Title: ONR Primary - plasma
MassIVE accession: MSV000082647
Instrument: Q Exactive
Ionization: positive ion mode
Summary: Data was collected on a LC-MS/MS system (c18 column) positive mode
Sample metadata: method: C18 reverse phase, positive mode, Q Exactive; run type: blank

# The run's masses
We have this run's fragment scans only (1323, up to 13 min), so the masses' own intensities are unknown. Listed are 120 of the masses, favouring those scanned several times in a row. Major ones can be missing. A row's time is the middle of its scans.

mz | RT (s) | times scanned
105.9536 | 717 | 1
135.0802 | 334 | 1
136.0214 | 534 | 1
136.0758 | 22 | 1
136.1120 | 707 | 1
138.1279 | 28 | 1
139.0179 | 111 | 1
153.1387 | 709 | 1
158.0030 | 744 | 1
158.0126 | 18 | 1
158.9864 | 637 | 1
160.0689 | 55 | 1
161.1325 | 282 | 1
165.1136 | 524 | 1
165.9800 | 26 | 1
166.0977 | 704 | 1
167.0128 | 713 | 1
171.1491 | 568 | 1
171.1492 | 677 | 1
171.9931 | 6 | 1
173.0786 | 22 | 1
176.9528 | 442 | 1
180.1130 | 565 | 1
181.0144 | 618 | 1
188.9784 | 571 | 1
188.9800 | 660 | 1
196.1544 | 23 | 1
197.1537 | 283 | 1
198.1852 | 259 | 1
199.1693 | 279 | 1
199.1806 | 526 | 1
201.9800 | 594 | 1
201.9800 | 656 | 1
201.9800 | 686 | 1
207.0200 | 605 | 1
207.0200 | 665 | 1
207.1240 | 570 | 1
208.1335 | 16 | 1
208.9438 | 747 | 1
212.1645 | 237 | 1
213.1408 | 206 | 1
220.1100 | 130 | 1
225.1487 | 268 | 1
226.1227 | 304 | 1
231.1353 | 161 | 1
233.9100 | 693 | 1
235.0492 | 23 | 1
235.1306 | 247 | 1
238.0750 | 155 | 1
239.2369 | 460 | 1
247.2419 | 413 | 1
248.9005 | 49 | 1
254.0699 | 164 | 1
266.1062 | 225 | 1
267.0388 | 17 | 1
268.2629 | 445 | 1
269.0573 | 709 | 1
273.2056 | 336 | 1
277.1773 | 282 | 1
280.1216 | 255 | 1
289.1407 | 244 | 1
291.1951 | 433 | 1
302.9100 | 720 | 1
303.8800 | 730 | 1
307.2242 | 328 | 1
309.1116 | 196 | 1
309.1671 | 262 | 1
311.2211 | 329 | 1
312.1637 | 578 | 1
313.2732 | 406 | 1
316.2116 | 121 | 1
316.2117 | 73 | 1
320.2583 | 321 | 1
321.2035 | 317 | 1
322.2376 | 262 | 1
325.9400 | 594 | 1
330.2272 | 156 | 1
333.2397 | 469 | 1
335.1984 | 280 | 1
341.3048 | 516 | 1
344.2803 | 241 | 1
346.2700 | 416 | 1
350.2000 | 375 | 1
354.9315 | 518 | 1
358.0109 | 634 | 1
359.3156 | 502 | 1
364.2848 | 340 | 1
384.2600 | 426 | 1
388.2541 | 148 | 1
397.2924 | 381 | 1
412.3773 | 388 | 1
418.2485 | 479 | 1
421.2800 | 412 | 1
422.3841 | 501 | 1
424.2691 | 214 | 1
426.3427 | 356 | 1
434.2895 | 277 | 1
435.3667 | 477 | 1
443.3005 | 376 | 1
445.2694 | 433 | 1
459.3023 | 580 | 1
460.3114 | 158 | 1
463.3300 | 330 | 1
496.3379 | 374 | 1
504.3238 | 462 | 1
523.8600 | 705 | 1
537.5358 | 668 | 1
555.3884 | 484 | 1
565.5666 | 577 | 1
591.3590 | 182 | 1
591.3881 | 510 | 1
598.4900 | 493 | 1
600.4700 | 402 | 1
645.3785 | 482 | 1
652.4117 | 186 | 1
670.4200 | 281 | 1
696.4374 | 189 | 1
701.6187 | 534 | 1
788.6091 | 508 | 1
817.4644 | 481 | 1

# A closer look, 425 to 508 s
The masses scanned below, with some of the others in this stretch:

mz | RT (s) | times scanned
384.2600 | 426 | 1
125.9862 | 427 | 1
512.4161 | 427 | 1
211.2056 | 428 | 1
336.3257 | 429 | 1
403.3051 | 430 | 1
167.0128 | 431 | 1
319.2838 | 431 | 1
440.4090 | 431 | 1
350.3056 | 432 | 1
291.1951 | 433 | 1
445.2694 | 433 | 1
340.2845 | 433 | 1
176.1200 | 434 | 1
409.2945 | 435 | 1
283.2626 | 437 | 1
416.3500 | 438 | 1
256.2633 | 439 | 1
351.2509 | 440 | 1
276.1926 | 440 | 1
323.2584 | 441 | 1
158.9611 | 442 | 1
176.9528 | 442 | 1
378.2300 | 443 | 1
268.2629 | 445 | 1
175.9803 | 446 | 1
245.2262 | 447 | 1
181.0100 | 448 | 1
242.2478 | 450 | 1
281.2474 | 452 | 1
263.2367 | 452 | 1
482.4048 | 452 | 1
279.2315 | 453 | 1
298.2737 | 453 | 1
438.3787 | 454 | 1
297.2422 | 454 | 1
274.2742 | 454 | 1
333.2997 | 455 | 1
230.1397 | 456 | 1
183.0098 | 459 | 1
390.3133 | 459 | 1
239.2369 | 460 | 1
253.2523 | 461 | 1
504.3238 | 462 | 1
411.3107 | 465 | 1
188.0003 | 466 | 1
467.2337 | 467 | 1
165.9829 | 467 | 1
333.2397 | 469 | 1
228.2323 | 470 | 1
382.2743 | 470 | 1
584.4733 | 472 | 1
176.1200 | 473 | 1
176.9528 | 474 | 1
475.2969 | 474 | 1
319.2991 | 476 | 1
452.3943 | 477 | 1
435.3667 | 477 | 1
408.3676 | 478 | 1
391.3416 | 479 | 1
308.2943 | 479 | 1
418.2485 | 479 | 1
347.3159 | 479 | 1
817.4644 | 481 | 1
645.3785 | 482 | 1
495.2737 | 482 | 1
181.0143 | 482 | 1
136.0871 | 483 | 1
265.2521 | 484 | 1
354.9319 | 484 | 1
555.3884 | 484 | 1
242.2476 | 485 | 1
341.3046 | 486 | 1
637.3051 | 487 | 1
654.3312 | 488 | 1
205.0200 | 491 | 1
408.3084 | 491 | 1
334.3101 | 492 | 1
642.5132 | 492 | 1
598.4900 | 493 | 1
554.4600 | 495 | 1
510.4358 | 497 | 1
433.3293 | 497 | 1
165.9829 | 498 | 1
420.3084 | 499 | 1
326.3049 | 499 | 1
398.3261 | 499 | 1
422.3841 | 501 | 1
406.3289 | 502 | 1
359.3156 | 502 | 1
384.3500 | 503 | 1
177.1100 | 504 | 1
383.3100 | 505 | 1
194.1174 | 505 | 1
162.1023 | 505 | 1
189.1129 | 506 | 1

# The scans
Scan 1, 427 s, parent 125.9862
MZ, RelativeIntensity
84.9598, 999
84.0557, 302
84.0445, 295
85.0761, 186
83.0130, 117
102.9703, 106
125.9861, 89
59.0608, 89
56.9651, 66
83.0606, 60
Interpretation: Not annotated.

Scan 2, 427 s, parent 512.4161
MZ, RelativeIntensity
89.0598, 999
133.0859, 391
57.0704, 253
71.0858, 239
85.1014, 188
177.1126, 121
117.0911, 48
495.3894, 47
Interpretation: [M+NH4]+ of C26H54O8; a weak lead is Dodecylheptaglycol, CCCCCCCCCCCCOCCOCCOCCOCCOCCOCCOCCO or something close to it. Likely class: Organooxygen compounds.
Assigned peaks:
- 57.0704: C4H9+
- 71.0858: C5H11+
- 85.1014: C6H13+
- 89.0598: C4H9O2+
- 117.0911: C6H13O2+
- 133.0859: C6H13O3+
- 177.1126: C8H17O4+
- 495.3894: C26H55O8+

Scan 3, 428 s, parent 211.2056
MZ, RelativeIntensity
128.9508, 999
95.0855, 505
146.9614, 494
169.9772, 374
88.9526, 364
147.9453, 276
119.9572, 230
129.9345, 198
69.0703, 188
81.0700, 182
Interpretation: Composition C14H27O+; not identified further. Much of the strong signal is not assigned to this ion.

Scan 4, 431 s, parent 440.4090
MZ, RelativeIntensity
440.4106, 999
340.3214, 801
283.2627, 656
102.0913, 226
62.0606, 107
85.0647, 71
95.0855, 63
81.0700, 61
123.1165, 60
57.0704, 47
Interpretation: C27H54NO3+; most likely C27H53NO3 as [M+H]+. No structure assigned.
Possible structures for C27H53NO3 [M+H]+ (probability):
- CCCCCCCCCCCCCCCC(=O)OCCN1C(C)(C)CC(O)CC1(C)C (in silico), p=20%
- none of these, p=80%
Assigned peaks:
- 57.0704: C4H9+
- 62.0606: C2H8NO+
- 81.0700: C6H9+
- 85.0647: C5H9O+
- 95.0855: C7H11+
- 102.0913: C5H12NO+
- 123.1165: C9H15+
- 283.2627: C18H35O2+
- 340.3214: C21H42NO2+
- 440.4106: precursor

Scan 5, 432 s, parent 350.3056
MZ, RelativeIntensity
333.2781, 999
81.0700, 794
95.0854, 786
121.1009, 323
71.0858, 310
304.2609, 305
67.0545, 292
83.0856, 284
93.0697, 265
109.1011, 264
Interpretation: Composition C22H40NO2+; not identified further.
Assigned peaks:
- 67.0545: C5H7+
- 71.0858: C5H11+
- 81.0700: C6H9+
- 83.0856: C6H11+
- 93.0697: C7H9+
- 95.0854: C7H11+
- 109.1011: C8H13+
- 121.1009: C9H13+
- 333.2781: C22H37O2+

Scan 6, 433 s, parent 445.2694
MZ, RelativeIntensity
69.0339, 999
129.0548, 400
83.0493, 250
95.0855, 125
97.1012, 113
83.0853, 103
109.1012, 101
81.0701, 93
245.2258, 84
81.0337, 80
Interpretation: Candidate ion formulas, none certain: C23H42O6P+, score 0.13; C21H43NaO6P+, score 0.09. By mass alone: 129.0548 C6H9O3+, 109.1012 C8H13+, 97.1012 C7H13+, 95.0855 C7H11+, 83.0853 C6H11+, 83.0493 C5H7O+, 81.0701 C6H9+, 81.0337 C5H5O+, 69.0339 C4H5O+.

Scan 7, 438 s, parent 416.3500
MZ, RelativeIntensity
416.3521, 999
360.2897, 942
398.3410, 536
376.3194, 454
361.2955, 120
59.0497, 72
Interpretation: Candidate ion formulas, none certain: C27H46NO2+, score 0.89. Top candidate: [M+H]+ of C27H45NO2. If C27H46NO2+: peaks explained: 398.3410 C27H44NO+, 376.3194 C24H42NO2+, 360.2897 C23H38NO2+, 59.0497 C3H7O+. Losses from the precursor: H2O to 398.3410.

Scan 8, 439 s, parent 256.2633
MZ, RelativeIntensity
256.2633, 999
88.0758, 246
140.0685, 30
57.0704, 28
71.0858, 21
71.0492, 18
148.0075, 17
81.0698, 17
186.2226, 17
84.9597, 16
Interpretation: C16H34NO+; most likely C16H33NO as [M+H]+. No structure assigned.
Possible structures for C16H33NO [M+H]+ (probability):
- N-dodecylbutanamide, CCCCCCCCCCCCNC(=O)CCC, p=48%
- N-dodecyl-2-methylpropanamide, CCCCCCCCCCCCNC(=O)C(C)C, p=5%
- none of these, p=47%
Assigned peaks:
- 57.0704: C4H9+
- 71.0492: C4H7O+
- 71.0858: C5H11+
- 81.0698: C6H9+
- 88.0758: C4H10NO+
- 186.2226: C12H28N+
- 256.2633: precursor

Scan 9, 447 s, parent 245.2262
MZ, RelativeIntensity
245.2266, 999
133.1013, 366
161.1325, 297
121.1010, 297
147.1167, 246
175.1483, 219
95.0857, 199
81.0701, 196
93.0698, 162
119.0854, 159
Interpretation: Composition C18H29+; not identified further.
Assigned peaks:
- 81.0701: C6H9+
- 93.0698: C7H9+
- 95.0857: C7H11+
- 119.0854: C9H11+
- 121.1010: C9H13+
- 133.1013: C10H13+
- 147.1167: C11H15+
- 161.1325: C12H17+
- 175.1483: C13H19+
- 245.2266: precursor

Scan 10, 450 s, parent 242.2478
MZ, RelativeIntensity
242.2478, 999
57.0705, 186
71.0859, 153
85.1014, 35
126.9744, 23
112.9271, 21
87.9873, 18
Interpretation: Composition C15H32NO+; not identified further.
Assigned peaks:
- 57.0705: C4H9+
- 71.0859: C5H11+
- 85.1014: C6H13+
- 242.2478: precursor

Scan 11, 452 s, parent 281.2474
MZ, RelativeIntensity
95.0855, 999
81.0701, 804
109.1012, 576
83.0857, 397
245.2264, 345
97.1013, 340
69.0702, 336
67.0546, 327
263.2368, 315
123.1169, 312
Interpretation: Composition C18H33O2+; not identified further. Likely class: Fatty Acyls.
Assigned peaks:
- 67.0546: C5H7+
- 69.0702: C5H9+
- 81.0701: C6H9+
- 83.0857: C6H11+
- 95.0855: C7H11+
- 97.1013: C7H13+
- 109.1012: C8H13+
- 123.1169: C9H15+
- 245.2264: C18H29+
- 263.2368: C18H31O+

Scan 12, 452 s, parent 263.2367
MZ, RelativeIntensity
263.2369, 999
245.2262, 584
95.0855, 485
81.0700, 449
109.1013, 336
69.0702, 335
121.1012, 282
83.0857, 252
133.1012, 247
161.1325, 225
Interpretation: Composition C18H31O+; not identified further. Likely class: Fatty Acyls.
Assigned peaks:
- 69.0702: C5H9+
- 81.0700: C6H9+
- 83.0857: C6H11+
- 95.0855: C7H11+
- 109.1013: C8H13+
- 121.1012: C9H13+
- 133.1012: C10H13+
- 161.1325: C12H17+
- 245.2262: C18H29+
- 263.2369: precursor

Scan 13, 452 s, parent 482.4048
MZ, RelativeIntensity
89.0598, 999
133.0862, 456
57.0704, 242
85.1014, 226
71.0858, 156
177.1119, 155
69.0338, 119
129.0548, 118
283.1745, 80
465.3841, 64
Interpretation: C25H56NO7+; most likely C25H52O7 as [M+NH4]+. No structure assigned.
Assigned peaks:
- 57.0704: C4H9+
- 69.0338: C4H5O+
- 71.0858: C5H11+
- 85.1014: C6H13+
- 129.0548: C6H9O3+
- 283.1745: C12H27O7+

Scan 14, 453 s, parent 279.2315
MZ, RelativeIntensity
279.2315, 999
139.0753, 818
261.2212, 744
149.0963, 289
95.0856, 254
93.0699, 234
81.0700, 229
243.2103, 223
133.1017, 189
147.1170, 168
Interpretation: Composition C18H31O2+; not identified further. Possibly formed in the source.
Assigned peaks:
- 81.0700: C6H9+
- 93.0699: C7H9+
- 95.0856: C7H11+
- 133.1017: C10H13+
- 139.0753: C8H11O2+
- 147.1170: C11H15+
- 149.0963: C10H13O+
- 243.2103: C18H27+
- 261.2212: C18H29O+
- 279.2315: precursor

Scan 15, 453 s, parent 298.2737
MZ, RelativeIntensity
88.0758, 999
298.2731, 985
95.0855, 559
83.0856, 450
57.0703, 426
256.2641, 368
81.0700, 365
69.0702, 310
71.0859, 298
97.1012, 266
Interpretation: Composition C18H36NO2+; not identified further.
Assigned peaks:
- 57.0703: C4H9+
- 69.0702: C5H9+
- 71.0859: C5H11+
- 81.0700: C6H9+
- 83.0856: C6H11+
- 95.0855: C7H11+
- 97.1012: C7H13+
- 256.2641: C16H34NO+
- 298.2731: precursor

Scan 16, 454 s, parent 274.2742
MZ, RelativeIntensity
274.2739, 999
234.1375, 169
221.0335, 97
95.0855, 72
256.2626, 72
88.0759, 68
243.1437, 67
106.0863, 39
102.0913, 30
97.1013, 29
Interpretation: Composition C16H36NO2+; not identified further. Likely class: Fatty Acyls.
Assigned peaks:
- 95.0855: C7H11+
- 97.1013: C7H13+
- 256.2626: C16H34NO+
- 274.2739: precursor

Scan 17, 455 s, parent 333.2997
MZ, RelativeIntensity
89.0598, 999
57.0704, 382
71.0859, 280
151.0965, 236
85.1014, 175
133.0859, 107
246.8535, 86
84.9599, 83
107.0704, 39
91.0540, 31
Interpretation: [M+H]+ of C19H40O4; a weak lead is 2-[2-(2-tridecoxyethoxy)ethoxy]ethanol, CCCCCCCCCCCCCOCCOCCOCCO or something close to it. Likely class: Organooxygen compounds.
Assigned peaks:
- 57.0704: C4H9+
- 71.0859: C5H11+
- 85.1014: C6H13+
- 151.0965: C6H15O4+

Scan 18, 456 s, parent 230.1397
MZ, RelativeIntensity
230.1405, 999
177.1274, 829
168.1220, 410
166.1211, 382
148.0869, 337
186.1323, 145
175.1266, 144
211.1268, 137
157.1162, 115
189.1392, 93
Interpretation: Ion formula probably C12H16N5+. This scan alone may not settle the call.

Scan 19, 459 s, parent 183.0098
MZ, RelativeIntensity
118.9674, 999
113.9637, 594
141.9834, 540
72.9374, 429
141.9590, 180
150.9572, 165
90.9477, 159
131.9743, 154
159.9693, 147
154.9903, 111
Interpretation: Reads as inorganic or metal-containing ion.

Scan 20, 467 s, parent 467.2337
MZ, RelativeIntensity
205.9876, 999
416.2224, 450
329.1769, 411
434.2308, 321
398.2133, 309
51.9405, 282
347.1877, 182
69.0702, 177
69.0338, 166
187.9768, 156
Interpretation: By mass alone: 69.0702 C5H9+, 69.0338 C4H5O+.

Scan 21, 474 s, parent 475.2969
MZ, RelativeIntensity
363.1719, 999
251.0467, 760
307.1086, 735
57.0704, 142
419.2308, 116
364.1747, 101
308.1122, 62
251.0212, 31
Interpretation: C28H44O4P+; most likely C28H43O4P as [M+H]+. No structure assigned. Likely class: Organic phosphoric acids and derivatives.
Assigned peaks:
- 57.0704: C4H9+
- 251.0467: C12H12O4P+
- 307.1086: C16H20O4P+
- 363.1719: C20H28O4P+

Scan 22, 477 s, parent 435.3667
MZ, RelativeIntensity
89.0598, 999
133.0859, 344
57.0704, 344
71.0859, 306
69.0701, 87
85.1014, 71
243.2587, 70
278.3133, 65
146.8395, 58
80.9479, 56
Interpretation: [M+H]+ of C24H50O6; a weak lead is CCCCCCCCCCCCCCOCCOCCOCCOCCOCCO or something close to it.
Assigned peaks:
- 57.0704: C4H9+
- 69.0701: C5H9+
- 71.0859: C5H11+
- 85.1014: C6H13+

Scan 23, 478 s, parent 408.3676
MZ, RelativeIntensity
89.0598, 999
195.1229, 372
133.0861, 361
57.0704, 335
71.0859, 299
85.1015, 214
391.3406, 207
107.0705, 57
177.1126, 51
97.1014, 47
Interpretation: [M+NH4]+ of C22H46O5; a weak lead is 2-[2-[2-(2-tetradecoxyethoxy)ethoxy]ethoxy]ethanol, CCCCCCCCCCCCCCOCCOCCOCCOCCO or something close to it. Likely class: Organooxygen compounds.
Assigned peaks:
- 57.0704: C4H9+
- 71.0859: C5H11+
- 85.1015: C6H13+
- 97.1014: C7H13+
- 107.0705: C4H11O3+
- 195.1229: C8H19O5+
- 391.3406: C22H47O5+

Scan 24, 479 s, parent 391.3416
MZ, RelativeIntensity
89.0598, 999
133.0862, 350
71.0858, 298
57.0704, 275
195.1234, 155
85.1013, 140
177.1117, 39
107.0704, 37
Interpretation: Elutes with scan 23, and together they fit one molecule, C22H46O5, as [M+NH4]+ there and [M+H]+ here. That would make the ion C22H47O5+.
Assigned peaks:
- 57.0704: C4H9+
- 71.0858: C5H11+
- 85.1013: C6H13+
- 195.1234: C8H19O5+

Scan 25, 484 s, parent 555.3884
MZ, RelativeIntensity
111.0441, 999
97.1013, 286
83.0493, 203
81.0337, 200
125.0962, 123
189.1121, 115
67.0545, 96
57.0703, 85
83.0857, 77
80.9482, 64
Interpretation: Candidate ion formulas, none certain: C31H55O8+, score 0.69. Top candidate: [M+H]+ of C31H54O8. If C31H55O8+: fragment formulas: 189.1121 C9H17O4+, 125.0962 C8H13O+, 111.0441 C6H7O2+, 97.1013 C7H13+, 83.0857 C6H11+, 83.0493 C5H7O+, 81.0337 C5H5O+, 67.0545 C5H7+, 57.0703 C4H9+.

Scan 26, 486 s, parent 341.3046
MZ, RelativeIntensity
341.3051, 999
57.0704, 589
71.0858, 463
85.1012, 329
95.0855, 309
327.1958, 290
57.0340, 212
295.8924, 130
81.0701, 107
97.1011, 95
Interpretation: A weak lead: MG 18:0, C21H42O4, [M+H-H2O]+.
Assigned peaks:
- 57.0340: C3H5O+
- 57.0704: C4H9+
- 71.0858: C5H11+
- 81.0701: C6H9+
- 85.1012: C6H13+
- 95.0855: C7H11+
- 97.1011: C7H13+
- 341.3051: precursor

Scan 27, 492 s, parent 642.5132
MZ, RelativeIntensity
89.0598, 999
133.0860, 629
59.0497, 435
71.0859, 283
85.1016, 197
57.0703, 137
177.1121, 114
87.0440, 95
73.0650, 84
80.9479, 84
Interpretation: C33H72NO10+; most likely C33H68O10 as [M+NH4]+. No structure assigned.
Assigned peaks:
- 57.0703: C4H9+
- 59.0497: C3H7O+
- 71.0859: C5H11+
- 73.0650: C4H9O+
- 85.1016: C6H13+
- 87.0440: C4H7O2+
- 89.0598: C4H9O2+
- 133.0860: C6H13O3+
- 177.1121: C8H17O4+

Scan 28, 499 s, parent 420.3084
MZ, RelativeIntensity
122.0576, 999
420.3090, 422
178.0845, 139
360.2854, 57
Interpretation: Ion formula probably C23H43NNaO4+. This ion alone may not settle the call.
Assigned peaks:
- 122.0576: C5H9NNaO+
- 178.0845: C8H13NNaO2+
- 420.3090: precursor

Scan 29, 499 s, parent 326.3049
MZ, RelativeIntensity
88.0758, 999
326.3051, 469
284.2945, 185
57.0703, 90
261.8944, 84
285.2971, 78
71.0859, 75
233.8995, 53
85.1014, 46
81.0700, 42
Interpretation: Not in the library, but it fragments like Palmitoylethanolamide (CCCCCCCCCCCCCCCC(=O)NCCO) offset by +26.0157 = +C2H2. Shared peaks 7, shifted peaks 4. Likely C20H39NO2, observed as [M+H]+. Treat the relationship as a lead only.
Assigned peaks:
- 57.0703: C4H9+
- 71.0859: C5H11+
- 81.0700: C6H9+
- 85.1014: C6H13+
- 88.0758: C4H10NO+
- 326.3051: precursor

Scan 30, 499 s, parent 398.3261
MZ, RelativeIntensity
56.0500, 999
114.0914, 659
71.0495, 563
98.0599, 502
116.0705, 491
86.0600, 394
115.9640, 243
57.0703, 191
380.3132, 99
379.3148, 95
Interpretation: Ion formula probably C23H44NO4+.
Assigned peaks:
- 56.0500: C3H6N+
- 57.0703: C4H9+
- 71.0495: C4H7O+
- 86.0600: C4H8NO+
- 98.0599: C5H8NO+
- 114.0914: C6H12NO+
- 116.0705: C5H10NO2+

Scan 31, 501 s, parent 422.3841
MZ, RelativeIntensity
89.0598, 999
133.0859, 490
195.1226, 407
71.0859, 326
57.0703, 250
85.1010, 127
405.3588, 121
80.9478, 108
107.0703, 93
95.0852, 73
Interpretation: [M+NH4]+ of C23H48O5; a weak lead is 2-[2-[2-(2-pentadecoxyethoxy)ethoxy]ethoxy]ethanol, CCCCCCCCCCCCCCCOCCOCCOCCOCCO or something close to it. Likely class: Organooxygen compounds.
Assigned peaks:
- 57.0703: C4H9+
- 71.0859: C5H11+
- 85.1010: C6H13+
- 95.0852: C7H11+
- 107.0703: C4H11O3+
- 195.1226: C8H19O5+
- 405.3588: C23H49O5+

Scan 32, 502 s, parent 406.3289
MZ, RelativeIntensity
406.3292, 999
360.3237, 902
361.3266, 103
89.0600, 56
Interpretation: Ion formula probably C23H45NNaO3+. This ion alone may not settle the call.
Assigned peaks:
- 360.3237: C22H43NNaO+
- 406.3292: precursor

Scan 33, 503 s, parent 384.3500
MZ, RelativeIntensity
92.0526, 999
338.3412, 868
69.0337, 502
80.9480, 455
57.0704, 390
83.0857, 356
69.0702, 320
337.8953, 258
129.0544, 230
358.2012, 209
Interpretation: By mass alone: 83.0857 C6H11+, 69.0702 C5H9+, 69.0337 C4H5O+, 57.0704 C4H9+.

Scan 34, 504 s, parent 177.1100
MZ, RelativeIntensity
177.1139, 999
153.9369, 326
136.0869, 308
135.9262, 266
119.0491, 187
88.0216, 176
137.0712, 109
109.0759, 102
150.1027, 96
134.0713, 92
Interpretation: By mass alone: 109.0759 C6H9N2+.

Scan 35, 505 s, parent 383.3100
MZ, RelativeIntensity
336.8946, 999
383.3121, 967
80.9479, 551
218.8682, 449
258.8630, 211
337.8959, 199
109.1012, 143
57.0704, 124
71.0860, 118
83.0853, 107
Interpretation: By mass alone: 109.1012 C8H13+, 83.0853 C6H11+, 71.0860 C5H11+, 57.0704 C4H9+.

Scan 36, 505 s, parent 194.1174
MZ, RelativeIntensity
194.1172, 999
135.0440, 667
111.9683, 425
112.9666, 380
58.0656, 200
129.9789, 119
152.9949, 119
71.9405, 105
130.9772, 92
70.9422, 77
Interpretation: [M]+ of C11H16NO2; best candidate, uncertain: (4-carboxyphenyl)methyl-trimethylazanium, C[N+](C)(C)Cc1ccc(C(=O)O)cc1.

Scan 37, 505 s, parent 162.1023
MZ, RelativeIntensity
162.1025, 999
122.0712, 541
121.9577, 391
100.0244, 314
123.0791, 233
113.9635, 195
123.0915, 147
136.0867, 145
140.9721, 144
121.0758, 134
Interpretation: Ion formula probably C9H12N3+.

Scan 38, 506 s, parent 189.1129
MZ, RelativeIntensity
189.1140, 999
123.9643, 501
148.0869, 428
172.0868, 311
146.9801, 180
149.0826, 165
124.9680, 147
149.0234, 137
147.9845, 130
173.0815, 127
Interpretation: Ion formula probably C10H13N4+. The call may need more than this one scan.

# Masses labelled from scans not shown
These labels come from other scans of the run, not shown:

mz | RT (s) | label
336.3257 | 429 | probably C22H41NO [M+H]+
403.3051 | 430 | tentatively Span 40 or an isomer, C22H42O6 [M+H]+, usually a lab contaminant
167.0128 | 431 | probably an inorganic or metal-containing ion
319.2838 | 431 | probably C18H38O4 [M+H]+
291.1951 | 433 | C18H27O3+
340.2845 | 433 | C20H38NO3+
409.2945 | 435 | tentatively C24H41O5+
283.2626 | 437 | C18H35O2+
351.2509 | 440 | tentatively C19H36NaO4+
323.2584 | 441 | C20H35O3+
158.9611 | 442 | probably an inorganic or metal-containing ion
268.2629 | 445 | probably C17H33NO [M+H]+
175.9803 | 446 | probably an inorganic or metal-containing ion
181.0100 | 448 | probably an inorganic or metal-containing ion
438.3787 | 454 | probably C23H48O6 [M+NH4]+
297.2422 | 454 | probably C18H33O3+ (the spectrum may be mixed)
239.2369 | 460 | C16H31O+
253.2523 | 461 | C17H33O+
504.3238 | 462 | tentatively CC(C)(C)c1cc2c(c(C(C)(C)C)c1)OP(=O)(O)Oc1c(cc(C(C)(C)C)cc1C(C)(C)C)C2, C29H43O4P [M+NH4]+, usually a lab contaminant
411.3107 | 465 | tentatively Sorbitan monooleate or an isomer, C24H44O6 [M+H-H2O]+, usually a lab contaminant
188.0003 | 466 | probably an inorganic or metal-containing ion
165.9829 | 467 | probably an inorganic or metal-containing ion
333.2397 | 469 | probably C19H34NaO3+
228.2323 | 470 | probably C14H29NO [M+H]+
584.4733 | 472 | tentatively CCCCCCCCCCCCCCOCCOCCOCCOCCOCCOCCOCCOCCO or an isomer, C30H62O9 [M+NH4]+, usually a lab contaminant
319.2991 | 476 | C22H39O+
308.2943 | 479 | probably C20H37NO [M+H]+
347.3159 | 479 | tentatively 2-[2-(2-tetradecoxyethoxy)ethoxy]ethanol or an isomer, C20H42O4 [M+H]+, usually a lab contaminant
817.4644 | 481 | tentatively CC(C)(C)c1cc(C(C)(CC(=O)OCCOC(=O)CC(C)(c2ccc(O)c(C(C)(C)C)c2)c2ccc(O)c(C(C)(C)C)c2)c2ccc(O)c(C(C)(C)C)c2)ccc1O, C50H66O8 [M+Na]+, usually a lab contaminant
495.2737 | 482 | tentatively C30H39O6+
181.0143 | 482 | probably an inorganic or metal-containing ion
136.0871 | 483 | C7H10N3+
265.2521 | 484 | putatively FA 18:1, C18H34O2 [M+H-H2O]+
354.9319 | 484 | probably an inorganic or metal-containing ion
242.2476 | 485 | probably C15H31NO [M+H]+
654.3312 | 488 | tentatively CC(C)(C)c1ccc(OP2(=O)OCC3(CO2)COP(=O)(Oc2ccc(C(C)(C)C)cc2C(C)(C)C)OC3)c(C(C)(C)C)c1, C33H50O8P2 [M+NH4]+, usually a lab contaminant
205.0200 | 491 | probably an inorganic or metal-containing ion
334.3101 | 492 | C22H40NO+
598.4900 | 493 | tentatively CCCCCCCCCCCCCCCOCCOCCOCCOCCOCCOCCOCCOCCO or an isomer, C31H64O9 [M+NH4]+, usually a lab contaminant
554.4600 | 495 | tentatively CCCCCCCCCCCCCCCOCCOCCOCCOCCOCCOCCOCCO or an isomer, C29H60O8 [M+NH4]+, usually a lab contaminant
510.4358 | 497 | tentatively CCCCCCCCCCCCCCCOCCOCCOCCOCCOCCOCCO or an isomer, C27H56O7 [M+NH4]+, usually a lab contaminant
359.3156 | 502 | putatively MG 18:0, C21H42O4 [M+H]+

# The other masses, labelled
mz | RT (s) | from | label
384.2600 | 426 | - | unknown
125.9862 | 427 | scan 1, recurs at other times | unknown (perhaps background, or a peak's tail)
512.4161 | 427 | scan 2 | tentatively Dodecylheptaglycol or an isomer, C26H54O8 [M+NH4]+, usually a lab contaminant
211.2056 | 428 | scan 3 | probably C14H27O+ (the spectrum may be mixed)
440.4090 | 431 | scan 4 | probably C27H53NO3 [M+H]+
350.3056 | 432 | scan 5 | C22H40NO2+
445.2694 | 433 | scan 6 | unknown
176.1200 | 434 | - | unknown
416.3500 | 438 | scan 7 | unknown
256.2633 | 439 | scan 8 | probably C16H33NO [M+H]+
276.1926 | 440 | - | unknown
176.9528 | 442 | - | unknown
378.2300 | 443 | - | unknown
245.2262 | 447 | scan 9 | C18H29+
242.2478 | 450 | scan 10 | C15H32NO+
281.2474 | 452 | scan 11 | C18H33O2+
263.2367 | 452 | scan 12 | C18H31O+
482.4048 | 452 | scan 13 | probably C25H52O7 [M+NH4]+
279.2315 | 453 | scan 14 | C18H31O2+
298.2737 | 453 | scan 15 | C18H36NO2+
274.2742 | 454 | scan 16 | C16H36NO2+
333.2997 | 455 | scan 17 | tentatively 2-[2-(2-tridecoxyethoxy)ethoxy]ethanol or an isomer, C19H40O4 [M+H]+, usually a lab contaminant
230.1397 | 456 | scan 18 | tentatively C12H16N5+
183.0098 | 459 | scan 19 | probably an inorganic or metal-containing ion
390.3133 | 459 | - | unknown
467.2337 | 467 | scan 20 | unknown
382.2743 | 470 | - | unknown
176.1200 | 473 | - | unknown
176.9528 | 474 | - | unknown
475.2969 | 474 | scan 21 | probably C28H43O4P [M+H]+
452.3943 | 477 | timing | probably [M+NH4]+ of the molecule that gives 435.3667 (tentatively CCCCCCCCCCCCCCOCCOCCOCCOCCOCCO or an isomer), usually a lab contaminant
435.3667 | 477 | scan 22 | tentatively CCCCCCCCCCCCCCOCCOCCOCCOCCOCCO or an isomer, C24H50O6 [M+H]+, usually a lab contaminant
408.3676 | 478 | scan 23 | tentatively 2-[2-[2-(2-tetradecoxyethoxy)ethoxy]ethoxy]ethanol or an isomer, C22H46O5 [M+NH4]+, usually a lab contaminant
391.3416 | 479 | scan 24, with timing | probably [M+H]+ of the molecule that gives 408.3676 (C22H46O5), usually a lab contaminant
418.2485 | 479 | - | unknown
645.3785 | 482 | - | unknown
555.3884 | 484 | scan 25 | unknown
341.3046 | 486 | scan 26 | tentatively MG 18:0, C21H42O4 [M+H-H2O]+
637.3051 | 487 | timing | probably [M+H]+ of the molecule that gives 654.3312 (C33H50O8P2), usually a lab contaminant
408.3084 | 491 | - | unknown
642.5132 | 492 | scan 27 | probably C33H68O10 [M+NH4]+
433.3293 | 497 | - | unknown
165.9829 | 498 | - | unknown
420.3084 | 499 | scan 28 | tentatively C23H43NNaO4+
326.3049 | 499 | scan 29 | probably C20H39NO2 [M+H]+
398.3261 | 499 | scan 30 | tentatively C23H44NO4+
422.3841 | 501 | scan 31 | tentatively 2-[2-[2-(2-pentadecoxyethoxy)ethoxy]ethoxy]ethanol or an isomer, C23H48O5 [M+NH4]+, usually a lab contaminant
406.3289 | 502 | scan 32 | tentatively C23H45NNaO3+
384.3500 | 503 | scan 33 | unknown
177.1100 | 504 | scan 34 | unknown
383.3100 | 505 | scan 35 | unknown
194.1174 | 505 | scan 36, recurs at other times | tentatively (4-carboxyphenyl)methyl-trimethylazanium, C11H16NO2 [M]+, usually a lab contaminant (perhaps background, or a peak's tail)
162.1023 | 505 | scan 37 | tentatively C9H12N3+
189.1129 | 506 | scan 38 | tentatively C10H13N4+

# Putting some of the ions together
- At 477 s, 2 masses probably come from one molecule, tentatively CCCCCCCCCCCCCCOCCOCCOCCOCCOCCO or an isomer (C24H50O6), usually a lab contaminant: 435.3667 [M+H]+ and 452.3943 [M+NH4]+.
- At 478 s, 2 masses probably come from one molecule, tentatively 2-[2-[2-(2-tetradecoxyethoxy)ethoxy]ethoxy]ethanol or an isomer (C22H46O5), usually a lab contaminant: 408.3676 [M+NH4]+ and 391.3416 [M+H]+.
- At 488 s, 2 masses probably come from one molecule, tentatively CC(C)(C)c1ccc(OP2(=O)OCC3(CO2)COP(=O)(Oc2ccc(C(C)(C)C)cc2C(C)(C)C)OC3)c(C(C)(C)C)c1 (C33H50O8P2), usually a lab contaminant: 654.3312 [M+NH4]+ and 637.3051 [M+H]+.